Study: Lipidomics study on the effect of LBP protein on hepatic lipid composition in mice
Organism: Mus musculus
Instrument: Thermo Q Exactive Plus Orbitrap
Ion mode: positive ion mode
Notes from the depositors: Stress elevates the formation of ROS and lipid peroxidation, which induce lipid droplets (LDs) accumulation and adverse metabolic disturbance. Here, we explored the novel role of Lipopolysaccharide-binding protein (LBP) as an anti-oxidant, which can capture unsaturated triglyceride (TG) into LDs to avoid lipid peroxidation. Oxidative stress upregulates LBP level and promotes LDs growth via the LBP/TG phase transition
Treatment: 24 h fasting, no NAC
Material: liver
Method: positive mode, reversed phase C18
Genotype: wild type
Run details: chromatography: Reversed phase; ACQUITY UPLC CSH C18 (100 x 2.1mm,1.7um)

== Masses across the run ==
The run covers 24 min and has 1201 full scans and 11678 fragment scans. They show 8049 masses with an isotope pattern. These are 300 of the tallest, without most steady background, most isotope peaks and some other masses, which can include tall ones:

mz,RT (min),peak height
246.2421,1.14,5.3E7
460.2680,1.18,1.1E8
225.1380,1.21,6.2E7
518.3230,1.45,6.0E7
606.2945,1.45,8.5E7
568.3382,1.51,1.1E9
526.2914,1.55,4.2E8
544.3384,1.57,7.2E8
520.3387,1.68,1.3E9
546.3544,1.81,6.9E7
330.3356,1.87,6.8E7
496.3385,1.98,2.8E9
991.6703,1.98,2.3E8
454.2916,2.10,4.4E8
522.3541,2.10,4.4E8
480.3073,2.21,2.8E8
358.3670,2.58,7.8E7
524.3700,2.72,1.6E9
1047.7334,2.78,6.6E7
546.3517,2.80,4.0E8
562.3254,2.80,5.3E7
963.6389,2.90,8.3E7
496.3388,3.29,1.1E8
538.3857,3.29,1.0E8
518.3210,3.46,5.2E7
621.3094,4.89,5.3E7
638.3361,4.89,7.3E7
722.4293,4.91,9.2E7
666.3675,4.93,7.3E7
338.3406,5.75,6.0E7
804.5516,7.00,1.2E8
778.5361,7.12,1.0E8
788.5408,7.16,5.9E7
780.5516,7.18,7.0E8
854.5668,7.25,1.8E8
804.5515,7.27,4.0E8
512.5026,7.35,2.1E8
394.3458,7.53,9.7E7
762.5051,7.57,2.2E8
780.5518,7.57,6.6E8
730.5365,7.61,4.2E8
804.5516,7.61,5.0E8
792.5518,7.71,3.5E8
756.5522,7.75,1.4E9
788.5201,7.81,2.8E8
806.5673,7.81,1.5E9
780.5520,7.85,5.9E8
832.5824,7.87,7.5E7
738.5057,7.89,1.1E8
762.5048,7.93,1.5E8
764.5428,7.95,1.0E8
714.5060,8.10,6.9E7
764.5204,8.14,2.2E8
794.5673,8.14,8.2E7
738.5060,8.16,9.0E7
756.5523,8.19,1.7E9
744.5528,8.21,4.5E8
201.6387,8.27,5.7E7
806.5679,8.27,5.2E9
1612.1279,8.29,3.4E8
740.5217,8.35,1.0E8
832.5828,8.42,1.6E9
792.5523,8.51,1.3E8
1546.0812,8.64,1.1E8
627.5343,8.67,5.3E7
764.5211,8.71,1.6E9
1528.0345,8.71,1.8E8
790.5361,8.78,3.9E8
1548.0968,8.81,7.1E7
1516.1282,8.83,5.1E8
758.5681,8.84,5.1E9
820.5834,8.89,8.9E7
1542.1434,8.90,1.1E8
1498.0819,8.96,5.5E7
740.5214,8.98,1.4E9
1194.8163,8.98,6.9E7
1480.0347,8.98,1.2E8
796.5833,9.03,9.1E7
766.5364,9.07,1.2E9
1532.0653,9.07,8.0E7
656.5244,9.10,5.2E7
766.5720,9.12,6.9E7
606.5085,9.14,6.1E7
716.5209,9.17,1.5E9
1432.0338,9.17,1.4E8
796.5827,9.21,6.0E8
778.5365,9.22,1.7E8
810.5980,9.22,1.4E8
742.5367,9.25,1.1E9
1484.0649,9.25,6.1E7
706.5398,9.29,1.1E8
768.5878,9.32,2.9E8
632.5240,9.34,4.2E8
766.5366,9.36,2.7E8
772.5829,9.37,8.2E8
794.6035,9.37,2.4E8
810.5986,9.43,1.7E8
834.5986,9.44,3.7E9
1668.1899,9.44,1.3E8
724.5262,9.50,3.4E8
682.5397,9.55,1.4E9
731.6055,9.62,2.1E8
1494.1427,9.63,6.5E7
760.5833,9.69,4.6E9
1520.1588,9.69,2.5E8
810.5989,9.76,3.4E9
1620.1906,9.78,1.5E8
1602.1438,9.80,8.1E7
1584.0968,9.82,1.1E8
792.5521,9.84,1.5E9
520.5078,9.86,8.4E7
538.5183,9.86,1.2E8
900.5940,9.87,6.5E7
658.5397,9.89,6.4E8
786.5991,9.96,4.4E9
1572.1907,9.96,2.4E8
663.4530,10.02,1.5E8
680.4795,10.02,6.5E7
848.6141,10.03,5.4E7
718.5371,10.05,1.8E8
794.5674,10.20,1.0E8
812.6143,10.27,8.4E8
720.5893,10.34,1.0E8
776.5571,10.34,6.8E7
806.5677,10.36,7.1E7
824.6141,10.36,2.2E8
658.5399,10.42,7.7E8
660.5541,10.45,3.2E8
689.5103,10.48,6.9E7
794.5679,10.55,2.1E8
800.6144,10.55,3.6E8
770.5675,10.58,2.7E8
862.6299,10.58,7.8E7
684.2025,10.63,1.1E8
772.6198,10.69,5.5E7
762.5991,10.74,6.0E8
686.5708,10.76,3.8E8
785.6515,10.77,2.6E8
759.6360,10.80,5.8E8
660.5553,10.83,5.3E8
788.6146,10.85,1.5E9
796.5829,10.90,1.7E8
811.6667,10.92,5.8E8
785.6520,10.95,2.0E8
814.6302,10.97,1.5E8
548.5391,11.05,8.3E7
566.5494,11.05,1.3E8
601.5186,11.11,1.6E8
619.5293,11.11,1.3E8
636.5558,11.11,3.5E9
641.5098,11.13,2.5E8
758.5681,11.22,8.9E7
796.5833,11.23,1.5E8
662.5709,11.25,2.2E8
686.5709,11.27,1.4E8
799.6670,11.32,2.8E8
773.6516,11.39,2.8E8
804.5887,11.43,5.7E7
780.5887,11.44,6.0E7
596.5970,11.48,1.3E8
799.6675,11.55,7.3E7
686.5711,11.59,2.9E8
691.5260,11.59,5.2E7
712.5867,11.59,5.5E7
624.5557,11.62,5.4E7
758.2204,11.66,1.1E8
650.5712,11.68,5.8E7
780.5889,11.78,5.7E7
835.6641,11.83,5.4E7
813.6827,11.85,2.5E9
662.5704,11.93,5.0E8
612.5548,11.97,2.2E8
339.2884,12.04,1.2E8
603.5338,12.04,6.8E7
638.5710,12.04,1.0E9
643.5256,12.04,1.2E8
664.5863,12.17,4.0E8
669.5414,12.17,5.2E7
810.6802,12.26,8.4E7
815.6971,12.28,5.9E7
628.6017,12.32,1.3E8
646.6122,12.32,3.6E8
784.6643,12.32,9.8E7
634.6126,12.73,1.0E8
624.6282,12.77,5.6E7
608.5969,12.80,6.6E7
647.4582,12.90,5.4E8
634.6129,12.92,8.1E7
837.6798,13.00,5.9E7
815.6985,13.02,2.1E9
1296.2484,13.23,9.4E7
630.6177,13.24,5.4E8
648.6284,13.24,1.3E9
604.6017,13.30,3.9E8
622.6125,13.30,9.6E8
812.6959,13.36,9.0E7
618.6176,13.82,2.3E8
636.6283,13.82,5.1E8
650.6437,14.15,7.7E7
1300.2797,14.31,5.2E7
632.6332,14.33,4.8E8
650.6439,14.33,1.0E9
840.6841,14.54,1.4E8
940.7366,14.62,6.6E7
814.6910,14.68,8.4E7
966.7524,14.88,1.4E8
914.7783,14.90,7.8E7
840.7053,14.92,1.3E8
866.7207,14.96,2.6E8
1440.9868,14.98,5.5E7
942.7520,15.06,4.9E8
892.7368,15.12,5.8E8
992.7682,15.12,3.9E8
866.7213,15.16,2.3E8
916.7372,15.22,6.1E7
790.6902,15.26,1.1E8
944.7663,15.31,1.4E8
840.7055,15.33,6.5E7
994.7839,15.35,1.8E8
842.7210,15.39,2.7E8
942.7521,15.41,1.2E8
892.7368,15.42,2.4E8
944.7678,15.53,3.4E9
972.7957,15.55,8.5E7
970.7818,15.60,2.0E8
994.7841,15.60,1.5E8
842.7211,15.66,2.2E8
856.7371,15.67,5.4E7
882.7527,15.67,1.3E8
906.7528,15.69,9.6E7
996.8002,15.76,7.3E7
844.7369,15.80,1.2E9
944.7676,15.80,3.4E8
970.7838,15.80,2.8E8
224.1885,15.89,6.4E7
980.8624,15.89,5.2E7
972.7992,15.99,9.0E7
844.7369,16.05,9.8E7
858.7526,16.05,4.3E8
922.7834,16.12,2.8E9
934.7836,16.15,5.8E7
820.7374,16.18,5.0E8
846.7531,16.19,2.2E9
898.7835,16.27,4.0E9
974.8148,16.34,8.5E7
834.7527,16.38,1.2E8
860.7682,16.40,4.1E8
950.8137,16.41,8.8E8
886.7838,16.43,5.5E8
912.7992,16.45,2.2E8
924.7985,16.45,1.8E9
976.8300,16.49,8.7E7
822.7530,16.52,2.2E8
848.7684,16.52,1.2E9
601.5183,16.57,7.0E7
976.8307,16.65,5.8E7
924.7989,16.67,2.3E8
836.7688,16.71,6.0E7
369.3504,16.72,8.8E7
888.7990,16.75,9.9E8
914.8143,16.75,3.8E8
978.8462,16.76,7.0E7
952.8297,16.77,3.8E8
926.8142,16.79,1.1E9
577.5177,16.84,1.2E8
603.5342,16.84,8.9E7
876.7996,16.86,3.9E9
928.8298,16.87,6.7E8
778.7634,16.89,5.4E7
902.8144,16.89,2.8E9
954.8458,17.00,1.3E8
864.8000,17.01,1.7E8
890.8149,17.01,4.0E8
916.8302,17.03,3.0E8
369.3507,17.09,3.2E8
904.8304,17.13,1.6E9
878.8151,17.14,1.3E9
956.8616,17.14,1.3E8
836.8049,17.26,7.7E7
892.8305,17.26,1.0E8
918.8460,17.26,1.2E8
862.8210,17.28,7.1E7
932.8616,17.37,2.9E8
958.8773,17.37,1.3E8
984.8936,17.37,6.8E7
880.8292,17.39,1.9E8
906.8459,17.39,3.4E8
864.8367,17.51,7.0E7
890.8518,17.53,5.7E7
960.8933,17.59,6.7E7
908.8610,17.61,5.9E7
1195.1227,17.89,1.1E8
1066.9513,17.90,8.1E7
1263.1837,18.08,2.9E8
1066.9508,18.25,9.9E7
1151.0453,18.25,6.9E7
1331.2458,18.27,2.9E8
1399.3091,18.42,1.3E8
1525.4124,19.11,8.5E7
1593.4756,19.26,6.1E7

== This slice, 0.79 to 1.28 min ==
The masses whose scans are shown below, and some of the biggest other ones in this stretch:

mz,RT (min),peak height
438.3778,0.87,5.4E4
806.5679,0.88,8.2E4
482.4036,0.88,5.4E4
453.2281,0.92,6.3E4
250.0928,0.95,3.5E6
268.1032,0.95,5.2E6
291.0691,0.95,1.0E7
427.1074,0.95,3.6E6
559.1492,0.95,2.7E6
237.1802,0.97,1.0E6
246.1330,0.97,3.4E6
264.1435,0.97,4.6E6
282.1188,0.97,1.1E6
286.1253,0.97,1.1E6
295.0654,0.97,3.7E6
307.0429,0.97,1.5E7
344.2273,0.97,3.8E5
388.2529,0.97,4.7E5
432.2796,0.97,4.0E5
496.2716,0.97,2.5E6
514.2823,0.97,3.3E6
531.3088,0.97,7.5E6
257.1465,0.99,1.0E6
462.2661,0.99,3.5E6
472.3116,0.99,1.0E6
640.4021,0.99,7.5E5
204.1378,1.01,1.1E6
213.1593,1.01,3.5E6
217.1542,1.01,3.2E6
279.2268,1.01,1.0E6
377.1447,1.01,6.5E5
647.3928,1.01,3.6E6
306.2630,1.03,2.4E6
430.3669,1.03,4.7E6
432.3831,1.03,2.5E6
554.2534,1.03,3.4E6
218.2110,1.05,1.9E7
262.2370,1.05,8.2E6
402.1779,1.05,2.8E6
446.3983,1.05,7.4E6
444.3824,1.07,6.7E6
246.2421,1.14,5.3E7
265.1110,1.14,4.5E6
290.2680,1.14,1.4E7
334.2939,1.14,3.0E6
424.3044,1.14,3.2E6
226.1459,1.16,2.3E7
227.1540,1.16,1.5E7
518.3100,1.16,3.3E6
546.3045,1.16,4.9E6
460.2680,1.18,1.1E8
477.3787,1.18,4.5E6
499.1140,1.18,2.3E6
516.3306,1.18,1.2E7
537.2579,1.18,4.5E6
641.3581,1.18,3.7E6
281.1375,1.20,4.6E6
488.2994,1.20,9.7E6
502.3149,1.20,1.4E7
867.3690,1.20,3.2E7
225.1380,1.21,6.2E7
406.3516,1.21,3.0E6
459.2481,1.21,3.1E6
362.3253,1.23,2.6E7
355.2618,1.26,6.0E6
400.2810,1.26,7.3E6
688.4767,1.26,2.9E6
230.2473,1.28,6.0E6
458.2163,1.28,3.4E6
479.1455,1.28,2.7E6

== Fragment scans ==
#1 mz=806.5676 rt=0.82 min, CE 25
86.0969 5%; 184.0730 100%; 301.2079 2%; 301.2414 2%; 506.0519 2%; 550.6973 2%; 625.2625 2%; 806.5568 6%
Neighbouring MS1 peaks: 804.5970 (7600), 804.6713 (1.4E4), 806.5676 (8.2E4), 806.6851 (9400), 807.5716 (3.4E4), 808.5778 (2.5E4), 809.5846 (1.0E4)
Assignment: Lipid: PC 38:6 (C46H80NO8P, [M+H]+). Only the total of carbons and double bonds is known.
Assigned peaks: m/z 86.0969 C5H12N+; m/z 184.0730 C5H15NO4P+

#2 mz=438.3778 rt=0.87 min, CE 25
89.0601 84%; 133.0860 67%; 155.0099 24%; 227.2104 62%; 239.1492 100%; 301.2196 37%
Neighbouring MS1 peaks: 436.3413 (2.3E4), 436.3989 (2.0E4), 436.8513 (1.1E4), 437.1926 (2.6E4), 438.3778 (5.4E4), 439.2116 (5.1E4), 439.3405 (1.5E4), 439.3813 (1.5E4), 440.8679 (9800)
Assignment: Likely formula C23H48O6 ([M+NH4]+, ion C23H52NO6+).
Possible structures for C23H48O6 [M+NH4]+ (probability): 2-[2-[2-[2-(2-tridecoxyethoxy)ethoxy]ethoxy]ethoxy]ethanol, CCCCCCCCCCCCCOCCOCCOCCOCCOCCO 0.15; CCCCCCCCCCCC(C)OCCOCCOCCOCCOCCO (in silico) 0.05; other 0.80
Assigned peaks: m/z 239.1492 C10H23O6+

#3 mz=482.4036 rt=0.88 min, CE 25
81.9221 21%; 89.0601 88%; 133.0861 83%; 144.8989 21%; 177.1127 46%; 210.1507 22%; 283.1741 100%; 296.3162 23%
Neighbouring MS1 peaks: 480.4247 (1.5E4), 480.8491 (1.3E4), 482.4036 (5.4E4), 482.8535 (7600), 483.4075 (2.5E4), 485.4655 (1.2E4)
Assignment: Likely formula C25H52O7 ([M+NH4]+, ion C25H56NO7+). A better scan would help confirm this.
Possible structures for C25H52O7 [M+NH4]+ (probability): CCCCCCCCCCCCCOCCOCCOCCOCCOCCOCCO 0.45; other 0.55

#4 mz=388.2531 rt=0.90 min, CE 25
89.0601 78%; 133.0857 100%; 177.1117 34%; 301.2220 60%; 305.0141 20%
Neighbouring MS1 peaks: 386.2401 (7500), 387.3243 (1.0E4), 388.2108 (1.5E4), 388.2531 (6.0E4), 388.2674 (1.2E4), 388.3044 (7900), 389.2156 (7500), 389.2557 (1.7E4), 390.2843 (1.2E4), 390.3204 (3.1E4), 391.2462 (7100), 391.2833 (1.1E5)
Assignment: [M+NH4]+ of C16H34O9, probably Octaethylene glycol, OCCOCCOCCOCCOCCOCCOCCOCCO.
Possible structures for C16H34O9 [M+NH4]+ (probability): Octaethylene glycol, OCCOCCOCCOCCOCCOCCOCCOCCO 0.89; other 0.11
Assigned peaks: m/z 89.0601 C4H9O2+; m/z 133.0857 C6H13O3+; m/z 177.1117 C8H17O4+

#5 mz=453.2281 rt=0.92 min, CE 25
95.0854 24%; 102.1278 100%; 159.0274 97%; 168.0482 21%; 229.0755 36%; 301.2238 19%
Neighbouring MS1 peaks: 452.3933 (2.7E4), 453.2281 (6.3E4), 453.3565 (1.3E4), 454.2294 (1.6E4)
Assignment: Fragments with one fitting formula: 102.1278 C6H16N+, 95.0854 C7H11+.

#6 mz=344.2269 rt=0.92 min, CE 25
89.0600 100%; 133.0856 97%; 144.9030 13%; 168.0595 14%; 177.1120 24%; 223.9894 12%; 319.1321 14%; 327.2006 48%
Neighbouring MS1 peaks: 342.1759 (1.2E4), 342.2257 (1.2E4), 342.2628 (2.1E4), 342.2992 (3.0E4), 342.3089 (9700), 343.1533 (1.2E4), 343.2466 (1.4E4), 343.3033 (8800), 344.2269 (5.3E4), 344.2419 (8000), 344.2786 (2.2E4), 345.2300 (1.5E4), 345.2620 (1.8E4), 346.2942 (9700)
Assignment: [M+NH4]+ of C14H30O8; best candidate, uncertain: heptaethylene glycol, OCCOCCOCCOCCOCCOCCOCCO. Likely class: Organooxygen compounds.
Possible structures for C14H30O8 [M+NH4]+ (probability): heptaethylene glycol, OCCOCCOCCOCCOCCOCCOCCO 0.53; other 0.47
Assigned peaks: m/z 89.0600 C4H9O2+; m/z 133.0856 C6H13O3+; m/z 177.1120 C8H17O4+; m/z 327.2006 C14H31O8+

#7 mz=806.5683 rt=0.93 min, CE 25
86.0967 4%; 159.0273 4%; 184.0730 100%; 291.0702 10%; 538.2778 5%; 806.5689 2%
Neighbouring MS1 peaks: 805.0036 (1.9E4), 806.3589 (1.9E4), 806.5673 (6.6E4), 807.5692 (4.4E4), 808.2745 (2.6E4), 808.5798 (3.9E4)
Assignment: phosphatidylcholine; PC 38:6; C46H80NO8P; [M+H]+.
Assigned peaks: m/z 86.0967 C5H12N+; m/z 184.0730 C5H15NO4P+; m/z 806.5689 C46H81NO8P+ (precursor)

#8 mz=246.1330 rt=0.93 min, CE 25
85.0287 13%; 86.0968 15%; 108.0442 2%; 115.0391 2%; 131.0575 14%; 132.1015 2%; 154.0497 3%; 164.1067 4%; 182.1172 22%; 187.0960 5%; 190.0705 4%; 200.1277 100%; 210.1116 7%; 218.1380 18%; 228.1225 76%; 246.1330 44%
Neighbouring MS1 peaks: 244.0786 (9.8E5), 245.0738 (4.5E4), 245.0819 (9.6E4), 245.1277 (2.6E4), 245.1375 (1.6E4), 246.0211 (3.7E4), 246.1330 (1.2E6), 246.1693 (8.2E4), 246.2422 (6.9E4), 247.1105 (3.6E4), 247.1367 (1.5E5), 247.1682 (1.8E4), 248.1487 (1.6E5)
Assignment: Composition C11H20NO5+; not identified further.
Assigned peaks: m/z 85.0287 C4H5O2+; m/z 86.0968 C5H12N+; m/z 164.1067 C10H14NO+; m/z 182.1172 C10H16NO2+; m/z 187.0960 C9H15O4+; m/z 200.1277 C10H18NO3+; m/z 228.1225 C11H18NO4+; m/z 246.1330 C11H20NO5+ (precursor)

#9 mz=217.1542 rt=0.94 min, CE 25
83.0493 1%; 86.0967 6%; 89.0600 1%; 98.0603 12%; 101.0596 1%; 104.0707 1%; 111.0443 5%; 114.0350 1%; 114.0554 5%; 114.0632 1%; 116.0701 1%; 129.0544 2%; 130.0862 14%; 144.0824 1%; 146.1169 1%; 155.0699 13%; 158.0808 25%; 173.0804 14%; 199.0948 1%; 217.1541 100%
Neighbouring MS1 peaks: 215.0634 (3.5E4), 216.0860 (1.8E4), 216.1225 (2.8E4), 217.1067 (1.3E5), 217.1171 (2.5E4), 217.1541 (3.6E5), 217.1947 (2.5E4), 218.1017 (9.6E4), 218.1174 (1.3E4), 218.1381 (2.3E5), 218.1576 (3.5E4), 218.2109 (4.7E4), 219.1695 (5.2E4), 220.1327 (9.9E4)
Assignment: Composition C10H21N2O3+; not identified further. This ion alone may not settle the call.
Assigned peaks: m/z 83.0493 C5H7O+; m/z 86.0967 C5H12N+; m/z 89.0600 C4H9O2+; m/z 98.0603 C5H8NO+; m/z 101.0596 C5H9O2+; m/z 111.0443 C6H7O2+; m/z 114.0554 C5H8NO2+; m/z 116.0701 C5H10NO2+; m/z 129.0544 C6H9O3+; m/z 130.0862 C6H12NO2+; m/z 158.0808 C7H12NO3+; m/z 217.1541 C10H21N2O3+ (precursor)

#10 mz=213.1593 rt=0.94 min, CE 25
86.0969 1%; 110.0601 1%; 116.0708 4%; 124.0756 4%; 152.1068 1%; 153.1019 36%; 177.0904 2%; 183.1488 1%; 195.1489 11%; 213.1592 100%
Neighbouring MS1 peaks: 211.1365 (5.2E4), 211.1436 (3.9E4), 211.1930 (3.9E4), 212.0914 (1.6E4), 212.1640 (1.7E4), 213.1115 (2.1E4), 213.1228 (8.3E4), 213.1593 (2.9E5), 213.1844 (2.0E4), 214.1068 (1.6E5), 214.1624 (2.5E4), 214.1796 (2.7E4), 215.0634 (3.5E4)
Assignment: Composition C11H21N2O2+; not identified further.
Assigned peaks: m/z 116.0708 C5H10NO2+; m/z 124.0756 C7H10NO+; m/z 153.1019 C8H13N2O+; m/z 195.1489 C11H19N2O+; m/z 213.1592 C11H21N2O2+ (precursor)

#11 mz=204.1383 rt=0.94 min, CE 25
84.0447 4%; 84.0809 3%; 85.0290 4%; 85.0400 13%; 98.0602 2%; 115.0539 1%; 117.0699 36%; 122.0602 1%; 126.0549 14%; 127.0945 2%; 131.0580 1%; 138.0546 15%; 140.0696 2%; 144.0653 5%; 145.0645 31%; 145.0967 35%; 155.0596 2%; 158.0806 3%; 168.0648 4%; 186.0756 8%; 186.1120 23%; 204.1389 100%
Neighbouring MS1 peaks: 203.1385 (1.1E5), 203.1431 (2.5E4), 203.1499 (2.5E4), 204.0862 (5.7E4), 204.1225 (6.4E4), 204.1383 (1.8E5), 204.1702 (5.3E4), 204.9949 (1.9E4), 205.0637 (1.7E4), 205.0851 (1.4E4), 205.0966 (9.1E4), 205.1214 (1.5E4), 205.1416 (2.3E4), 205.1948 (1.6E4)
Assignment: Losses from the precursor: C3H9N to 145.0645. Fragments with one fitting formula: 117.0699 C9H9+, 84.0809 C5H10N+, 84.0447 C4H6NO+. The spectrum may be mixed.

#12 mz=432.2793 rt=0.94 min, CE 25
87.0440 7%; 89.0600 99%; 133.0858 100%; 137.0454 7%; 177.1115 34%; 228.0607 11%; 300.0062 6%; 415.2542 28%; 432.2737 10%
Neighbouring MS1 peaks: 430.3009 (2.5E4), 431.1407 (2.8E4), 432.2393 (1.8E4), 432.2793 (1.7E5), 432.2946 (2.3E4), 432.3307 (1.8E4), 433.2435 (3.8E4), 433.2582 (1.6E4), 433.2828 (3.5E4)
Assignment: Nonaethylene glycol, OCCOCCOCCOCCOCCOCCOCCOCCOCCO or a close isomer (C18H38O10, [M+NH4]+).
Possible structures for C18H38O10 [M+NH4]+ (probability): Nonaethylene glycol, OCCOCCOCCOCCOCCOCCOCCOCCOCCO 0.48; other 0.52
Assigned peaks: m/z 87.0440 C4H7O2+; m/z 89.0600 C4H9O2+; m/z 133.0858 C6H13O3+; m/z 137.0454 C4H9O5+; m/z 177.1115 C8H17O4+; m/z 415.2542 C18H39O10+

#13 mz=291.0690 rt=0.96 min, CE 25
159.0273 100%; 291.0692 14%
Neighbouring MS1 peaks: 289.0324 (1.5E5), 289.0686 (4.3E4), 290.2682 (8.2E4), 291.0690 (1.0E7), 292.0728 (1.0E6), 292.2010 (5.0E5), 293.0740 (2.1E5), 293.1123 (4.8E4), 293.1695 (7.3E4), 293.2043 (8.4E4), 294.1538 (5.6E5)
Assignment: [M+Na]+ of C10H12N4O5, probably Inosine, O=c1nc[nH]c2c1ncn2C1OC(CO)C(O)C1O. This ion alone may not settle the call.

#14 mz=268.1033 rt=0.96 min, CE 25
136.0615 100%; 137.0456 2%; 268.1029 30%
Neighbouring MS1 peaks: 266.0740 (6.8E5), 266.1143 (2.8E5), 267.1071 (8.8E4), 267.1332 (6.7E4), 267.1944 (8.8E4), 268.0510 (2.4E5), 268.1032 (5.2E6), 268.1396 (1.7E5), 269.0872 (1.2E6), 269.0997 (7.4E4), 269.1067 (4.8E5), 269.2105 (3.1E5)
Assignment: Composition C10H14N5O4+; not identified further.
Possible structures for C10H13N5O4 [M+H]+ (probability): Adenosine, Nc1ncnc2c1ncn2C1OC(CO)C(O)C1O 0.32; 2-(6-aminopurin-9-yl)oxane-3,4,5-triol, Nc1ncnc2c1ncn2C1OCC(O)C(O)C1O 0.03; 2-(6-aminopurin-9-yl)-5-methoxyoxolane-3,4-diol, COC1OC(n2cnc3c(N)ncnc32)C(O)C1O 0.03; other 0.62
Assigned peaks: m/z 136.0615 C5H6N5+; m/z 268.1029 C10H14N5O4+ (precursor)

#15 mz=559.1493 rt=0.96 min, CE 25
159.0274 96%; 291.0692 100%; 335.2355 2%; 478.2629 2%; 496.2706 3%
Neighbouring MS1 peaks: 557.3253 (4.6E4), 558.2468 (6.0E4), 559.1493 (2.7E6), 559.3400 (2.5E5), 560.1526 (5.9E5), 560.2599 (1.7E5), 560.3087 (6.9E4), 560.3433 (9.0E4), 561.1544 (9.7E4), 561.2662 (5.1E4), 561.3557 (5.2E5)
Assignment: Comes out with scan 13, and together they fit one molecule, C10H12N4O5, as [M+Na]+ there and [2M+Na]+ here. The ion is then C20H24N8NaO10+.

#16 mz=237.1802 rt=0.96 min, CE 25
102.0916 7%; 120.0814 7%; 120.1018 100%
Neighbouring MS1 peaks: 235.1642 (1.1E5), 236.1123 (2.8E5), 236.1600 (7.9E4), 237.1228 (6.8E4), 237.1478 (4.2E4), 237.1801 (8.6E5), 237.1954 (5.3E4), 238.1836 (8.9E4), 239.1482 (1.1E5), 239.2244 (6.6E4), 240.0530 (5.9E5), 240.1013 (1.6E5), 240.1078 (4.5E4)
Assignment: Composition C10H25N2O4+; not identified further.
Assigned peaks: m/z 102.0916 C5H12NO+; m/z 120.0814 C8H10N+; m/z 120.1018 C5H14NO2+

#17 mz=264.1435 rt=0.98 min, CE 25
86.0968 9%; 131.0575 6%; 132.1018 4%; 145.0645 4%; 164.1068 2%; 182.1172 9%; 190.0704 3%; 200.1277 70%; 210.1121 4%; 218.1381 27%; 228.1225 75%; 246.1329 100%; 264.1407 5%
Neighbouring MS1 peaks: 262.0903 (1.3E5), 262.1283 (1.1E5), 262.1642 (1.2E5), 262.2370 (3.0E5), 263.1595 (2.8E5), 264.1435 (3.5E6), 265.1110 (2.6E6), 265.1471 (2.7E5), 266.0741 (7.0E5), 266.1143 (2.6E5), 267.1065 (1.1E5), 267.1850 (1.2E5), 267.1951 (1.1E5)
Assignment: Likely formula C11H21NO6 ([M+H]+, ion C11H22NO6+).
Possible structures for C11H21NO6 [M+H]+ (probability): CC(C)CC(NCC(=O)C(O)C(O)CO)C(=O)O 0.19; CC(C)CC(NCC1(O)OCC(O)C1O)C(=O)O (in silico) 0.06; other 0.75
Assigned peaks: m/z 86.0968 C5H12N+; m/z 132.1018 C6H14NO2+; m/z 145.0645 C10H9O+; m/z 182.1172 C10H16NO2+; m/z 200.1277 C10H18NO3+; m/z 210.1121 C11H16NO3+; m/z 218.1381 C10H20NO4+; m/z 228.1225 C11H18NO4+

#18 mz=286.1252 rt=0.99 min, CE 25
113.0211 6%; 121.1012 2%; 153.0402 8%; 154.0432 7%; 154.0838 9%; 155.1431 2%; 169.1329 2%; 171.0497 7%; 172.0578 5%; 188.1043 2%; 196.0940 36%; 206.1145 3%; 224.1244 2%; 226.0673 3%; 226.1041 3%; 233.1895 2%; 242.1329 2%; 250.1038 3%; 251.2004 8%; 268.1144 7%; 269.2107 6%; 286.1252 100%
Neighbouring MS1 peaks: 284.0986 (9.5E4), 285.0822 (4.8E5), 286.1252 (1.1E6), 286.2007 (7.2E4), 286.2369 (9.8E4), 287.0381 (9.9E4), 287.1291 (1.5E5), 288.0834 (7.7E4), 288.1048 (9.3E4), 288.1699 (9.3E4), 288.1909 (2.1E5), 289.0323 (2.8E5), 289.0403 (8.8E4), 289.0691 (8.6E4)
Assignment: Comes out with scan 17, and the two masses fit one molecule, C11H21NO6, as [M+H]+ there and [M+Na]+ here. The ion is then C11H21NNaO6+.
Assigned peaks: m/z 113.0211 C3H6NaO3+; m/z 121.1012 C9H13+; m/z 153.0402 C4H9O6+; m/z 154.0838 C6H13NNaO2+; m/z 155.1431 C10H19O+; m/z 172.0578 C5H11NNaO4+; m/z 196.0940 C8H15NNaO3+; m/z 286.1252 C11H21NNaO6+ (precursor)

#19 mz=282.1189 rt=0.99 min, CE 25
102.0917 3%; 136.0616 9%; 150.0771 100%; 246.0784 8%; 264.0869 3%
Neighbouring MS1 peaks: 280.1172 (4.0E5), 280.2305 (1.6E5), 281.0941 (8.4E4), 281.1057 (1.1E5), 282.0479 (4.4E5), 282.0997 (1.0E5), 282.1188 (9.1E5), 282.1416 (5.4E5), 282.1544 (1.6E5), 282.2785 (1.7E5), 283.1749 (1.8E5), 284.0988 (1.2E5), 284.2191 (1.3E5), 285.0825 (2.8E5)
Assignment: Composition C11H16N5O4+; not identified further.
Assigned peaks: m/z 136.0616 C5H6N5+; m/z 150.0771 C6H8N5+

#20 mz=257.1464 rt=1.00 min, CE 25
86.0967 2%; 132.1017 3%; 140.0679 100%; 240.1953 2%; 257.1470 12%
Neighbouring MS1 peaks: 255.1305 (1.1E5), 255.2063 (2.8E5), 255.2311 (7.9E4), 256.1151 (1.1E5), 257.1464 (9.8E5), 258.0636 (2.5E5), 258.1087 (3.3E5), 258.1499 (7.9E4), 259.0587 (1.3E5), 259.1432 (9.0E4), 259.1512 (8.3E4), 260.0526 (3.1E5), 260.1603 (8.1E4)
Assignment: Composition C10H22N2NaO4+; not identified further. This ion alone may not settle the call.
Assigned peaks: m/z 140.0679 C5H11NNaO2+; m/z 257.1470 C10H22N2NaO4+ (precursor)

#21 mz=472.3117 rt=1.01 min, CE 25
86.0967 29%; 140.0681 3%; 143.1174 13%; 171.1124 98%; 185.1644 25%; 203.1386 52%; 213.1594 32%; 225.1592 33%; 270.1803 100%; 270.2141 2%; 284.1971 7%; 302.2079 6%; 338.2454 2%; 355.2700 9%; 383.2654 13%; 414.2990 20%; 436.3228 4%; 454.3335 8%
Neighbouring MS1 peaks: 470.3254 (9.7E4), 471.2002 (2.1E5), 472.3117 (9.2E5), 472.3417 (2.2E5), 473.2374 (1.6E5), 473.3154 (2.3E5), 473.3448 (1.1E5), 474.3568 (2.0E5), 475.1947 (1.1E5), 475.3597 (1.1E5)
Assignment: Likely formula C22H41N5O6 ([M+H]+, ion C22H42N5O6+).
Assigned peaks: m/z 86.0967 C5H12N+; m/z 143.1174 C7H15N2O+; m/z 171.1124 C8H15N2O2+; m/z 185.1644 C10H21N2O+; m/z 203.1386 C9H19N2O3+; m/z 213.1594 C11H21N2O2+; m/z 284.1971 C14H26N3O3+; m/z 302.2079 C14H28N3O4+; m/z 355.2700 C18H35N4O3+; m/z 383.2654 C19H35N4O4+

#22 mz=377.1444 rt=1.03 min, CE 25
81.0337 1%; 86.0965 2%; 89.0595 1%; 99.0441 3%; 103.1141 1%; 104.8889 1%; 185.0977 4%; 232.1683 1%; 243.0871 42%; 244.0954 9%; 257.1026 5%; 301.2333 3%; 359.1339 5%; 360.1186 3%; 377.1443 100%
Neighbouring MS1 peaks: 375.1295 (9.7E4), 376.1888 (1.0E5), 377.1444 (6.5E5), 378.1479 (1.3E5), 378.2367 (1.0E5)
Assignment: [M+H]+ of C17H20N4O6, probably Riboflavin, Cc1cc2nc3c(=O)[nH]c(=O)nc-3n(CC(O)C(O)C(O)CO)c2cc1C. Likely class: Pteridines and derivatives.
Possible structures for C17H20N4O6 [M+H]+ (probability): Riboflavin, Cc1cc2nc3c(=O)[nH]c(=O)nc-3n(CC(O)C(O)C(O)CO)c2cc1C 0.86; other 0.14
Assigned peaks: m/z 86.0965 C5H12N+; m/z 99.0441 C5H7O2+; m/z 360.1186 C17H18N3O6+; m/z 377.1443 C17H21N4O6+ (precursor)

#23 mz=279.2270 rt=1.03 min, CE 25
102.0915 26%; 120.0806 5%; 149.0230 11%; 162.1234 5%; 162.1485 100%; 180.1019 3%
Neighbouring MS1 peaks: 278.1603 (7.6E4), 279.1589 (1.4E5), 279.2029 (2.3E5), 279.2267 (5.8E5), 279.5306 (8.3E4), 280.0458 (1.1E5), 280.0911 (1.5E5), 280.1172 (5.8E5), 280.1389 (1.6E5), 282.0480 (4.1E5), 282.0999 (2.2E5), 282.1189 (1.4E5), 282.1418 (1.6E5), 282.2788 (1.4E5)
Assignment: Formula candidates: C13H31N2O4+, score 0.73. Under C13H31N2O4+: assigned ions: 162.1485 C8H20NO2+, 120.0806 C8H10N+, 102.0915 C5H12NO+.

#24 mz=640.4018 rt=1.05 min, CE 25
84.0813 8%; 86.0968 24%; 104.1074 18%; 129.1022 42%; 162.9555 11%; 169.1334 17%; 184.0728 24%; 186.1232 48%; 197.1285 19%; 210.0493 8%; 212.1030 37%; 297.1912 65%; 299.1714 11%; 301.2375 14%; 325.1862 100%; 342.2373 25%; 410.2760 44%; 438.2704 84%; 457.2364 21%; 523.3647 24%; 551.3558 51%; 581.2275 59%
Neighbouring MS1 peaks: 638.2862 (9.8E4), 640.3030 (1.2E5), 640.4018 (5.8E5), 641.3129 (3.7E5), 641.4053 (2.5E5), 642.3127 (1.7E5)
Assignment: Fragments with one fitting formula: 104.1074 C5H14NO+, 86.0968 C5H12N+, 84.0813 C5H10N+.

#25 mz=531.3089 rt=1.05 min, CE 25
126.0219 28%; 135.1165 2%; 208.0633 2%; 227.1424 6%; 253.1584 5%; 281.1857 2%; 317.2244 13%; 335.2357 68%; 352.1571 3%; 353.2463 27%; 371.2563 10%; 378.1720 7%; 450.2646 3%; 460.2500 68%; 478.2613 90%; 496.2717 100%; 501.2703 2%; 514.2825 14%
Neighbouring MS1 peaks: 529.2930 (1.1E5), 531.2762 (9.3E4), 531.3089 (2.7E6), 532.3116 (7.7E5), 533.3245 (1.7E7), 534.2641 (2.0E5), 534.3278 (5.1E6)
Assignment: Likely formula C26H43NO7S ([M+NH4]+, ion C26H47N2O7S+). Likely class: Steroids and steroid derivatives.
Possible structures for C26H43NO7S [M+NH4]+ (probability): CC(CCC(=O)NCCS(=O)(=O)O)C1CCC2C3C(=O)C(O)C4CC(O)CCC4(C)C3CCC12C (in silico) 0.14; 7-oxo-taurodeoxycholate, CC(CCC(=O)NCCS(=O)(=O)O)C1CCC2C3C(=O)CC4CC(O)CCC4(C)C3CC(O)C12C 0.14; other 0.72
Assigned peaks: m/z 126.0219 C2H8NO3S+; m/z 227.1424 C16H19O+; m/z 317.2244 C19H29N2O2+; m/z 335.2357 C16H35N2O3S+; m/z 353.2463 C16H37N2O4S+; m/z 371.2563 C19H35N2O5+; m/z 460.2500 C23H40O7S+•; m/z 478.2613 C26H40NO5S+; m/z 496.2717 C26H42NO6S+; m/z 514.2825 C26H44NO7S+

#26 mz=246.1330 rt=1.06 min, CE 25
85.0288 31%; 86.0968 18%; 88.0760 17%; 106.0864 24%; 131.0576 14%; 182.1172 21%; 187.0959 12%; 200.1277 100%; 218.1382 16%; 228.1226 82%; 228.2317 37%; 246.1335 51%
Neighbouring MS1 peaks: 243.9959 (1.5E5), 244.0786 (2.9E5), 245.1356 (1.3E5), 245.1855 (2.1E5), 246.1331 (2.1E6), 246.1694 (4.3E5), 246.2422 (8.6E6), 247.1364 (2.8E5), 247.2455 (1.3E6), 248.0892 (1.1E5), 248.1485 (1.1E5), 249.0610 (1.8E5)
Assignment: Appears at about the same time as scan 17, and together they fit one molecule, C11H21NO6, as [M+H]+ there and [M+H-H2O]+ here. The ion is then C11H20NO5+.
Assigned peaks: m/z 85.0288 C4H5O2+; m/z 86.0968 C5H12N+; m/z 88.0760 C4H10NO+; m/z 106.0864 C4H12NO2+; m/z 182.1172 C10H16NO2+; m/z 187.0959 C9H15O4+; m/z 200.1277 C10H18NO3+; m/z 218.1382 C10H20NO4+; m/z 228.1226 C11H18NO4+; m/z 246.1335 C11H20NO5+ (precursor)

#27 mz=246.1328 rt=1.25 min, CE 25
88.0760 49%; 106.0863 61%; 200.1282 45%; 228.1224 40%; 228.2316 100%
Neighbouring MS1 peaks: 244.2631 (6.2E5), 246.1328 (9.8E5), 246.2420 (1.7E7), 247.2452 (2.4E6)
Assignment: This mass peaks at the same time as that of scan 17, and together they fit one molecule, C11H21NO6, as [M+H]+ there and [M+H-H2O]+ here. That would make the ion C11H20NO5+.
Assigned peaks: m/z 88.0760 C4H10NO+; m/z 106.0863 C4H12NO2+; m/z 200.1282 C10H18NO3+; m/z 228.1224 C11H18NO4+

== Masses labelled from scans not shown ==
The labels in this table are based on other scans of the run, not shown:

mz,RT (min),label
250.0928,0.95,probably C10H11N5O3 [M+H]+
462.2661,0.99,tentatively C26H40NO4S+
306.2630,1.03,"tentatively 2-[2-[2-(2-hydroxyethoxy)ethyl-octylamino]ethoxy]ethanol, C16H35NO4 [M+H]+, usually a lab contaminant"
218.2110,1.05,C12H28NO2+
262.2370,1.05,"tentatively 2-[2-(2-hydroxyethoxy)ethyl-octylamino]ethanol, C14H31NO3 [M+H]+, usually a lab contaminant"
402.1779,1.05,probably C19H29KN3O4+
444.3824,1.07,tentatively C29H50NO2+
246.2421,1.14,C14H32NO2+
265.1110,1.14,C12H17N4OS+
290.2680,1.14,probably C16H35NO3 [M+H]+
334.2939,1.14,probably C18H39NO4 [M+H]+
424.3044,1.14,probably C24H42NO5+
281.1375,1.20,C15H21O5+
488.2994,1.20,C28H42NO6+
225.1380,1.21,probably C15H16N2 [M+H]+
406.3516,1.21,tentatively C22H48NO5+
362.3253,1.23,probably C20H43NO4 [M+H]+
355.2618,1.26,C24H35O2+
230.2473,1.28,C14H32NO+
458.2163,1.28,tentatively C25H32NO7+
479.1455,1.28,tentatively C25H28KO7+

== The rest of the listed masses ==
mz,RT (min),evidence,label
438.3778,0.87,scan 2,probably C23H48O6 [M+NH4]+
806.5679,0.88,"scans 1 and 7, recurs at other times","PC 38:6, C46H80NO8P [M+H]+ (perhaps background, or a peak's tail)"
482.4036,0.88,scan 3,probably C25H52O7 [M+NH4]+
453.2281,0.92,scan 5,unknown
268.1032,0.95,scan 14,C10H14N5O4+
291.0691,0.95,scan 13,"likely Inosine, C10H12N4O5 [M+Na]+"
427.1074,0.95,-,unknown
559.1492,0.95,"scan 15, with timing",probably [2M+Na]+ of the molecule that gives 291.0691 (likely Inosine)
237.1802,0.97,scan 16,C10H25N2O4+
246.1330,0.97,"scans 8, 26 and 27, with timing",probably [M+H-H2O]+ of the molecule that gives 264.1435 (C11H21NO6)
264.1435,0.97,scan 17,probably C11H21NO6 [M+H]+
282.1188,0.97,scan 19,C11H16N5O4+
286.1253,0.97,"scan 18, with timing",probably [M+Na]+ of the molecule that gives 264.1435 (C11H21NO6)
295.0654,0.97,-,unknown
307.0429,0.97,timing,probably [M+K]+ of the molecule that gives 291.0691 (likely Inosine)
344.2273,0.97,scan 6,"tentatively heptaethylene glycol, C14H30O8 [M+NH4]+, usually a lab contaminant"
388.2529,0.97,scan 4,"likely Octaethylene glycol, C16H34O9 [M+NH4]+, usually a lab contaminant"
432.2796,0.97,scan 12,"Nonaethylene glycol or an isomer, C18H38O10 [M+NH4]+, usually a lab contaminant"
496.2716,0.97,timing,probably [M+H-H2O]+ of the molecule that gives 531.3088 (C26H43NO7S)
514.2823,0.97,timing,probably [M+H]+ of the molecule that gives 531.3088 (C26H43NO7S)
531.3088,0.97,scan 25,probably C26H43NO7S [M+NH4]+
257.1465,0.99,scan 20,probably C10H22N2NaO4+
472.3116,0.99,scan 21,probably C22H41N5O6 [M+H]+
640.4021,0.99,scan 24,unknown
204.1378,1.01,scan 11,unknown
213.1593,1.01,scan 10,C11H21N2O2+
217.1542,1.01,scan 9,probably C10H21N2O3+
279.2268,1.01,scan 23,unknown
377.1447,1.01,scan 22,"likely Riboflavin, C17H20N4O6 [M+H]+"
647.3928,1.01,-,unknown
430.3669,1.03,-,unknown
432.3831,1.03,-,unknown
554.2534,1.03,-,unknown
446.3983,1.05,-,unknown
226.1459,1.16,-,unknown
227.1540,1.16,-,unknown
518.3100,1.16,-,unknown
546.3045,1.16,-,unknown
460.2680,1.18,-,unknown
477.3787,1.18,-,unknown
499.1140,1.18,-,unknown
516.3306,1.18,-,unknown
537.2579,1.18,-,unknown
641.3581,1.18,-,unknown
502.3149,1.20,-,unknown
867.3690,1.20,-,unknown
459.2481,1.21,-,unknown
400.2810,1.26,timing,probably [M+K]+ of the molecule that gives 362.3253 (C20H43NO4)
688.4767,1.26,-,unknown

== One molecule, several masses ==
- At 0.95 min, 3 masses probably come from one molecule, likely Inosine (C10H12N4O5): 291.0691 [M+Na]+, 307.0429 [M+K]+ and 559.1492 [2M+Na]+.
- At 0.97 min, 3 masses probably come from one molecule, C26H43NO7S: 531.3088 [M+NH4]+, 514.2823 [M+H]+ and 496.2716 [M+H-H2O]+.
- At 0.97 min, 3 masses probably come from one molecule, C11H21NO6: 264.1435 [M+H]+, 286.1253 [M+Na]+ and 246.1330 [M+H-H2O]+.
- At 1.23 min, 2 masses probably come from one molecule, C20H43NO4: 362.3253 [M+H]+ and 400.2810 [M+K]+.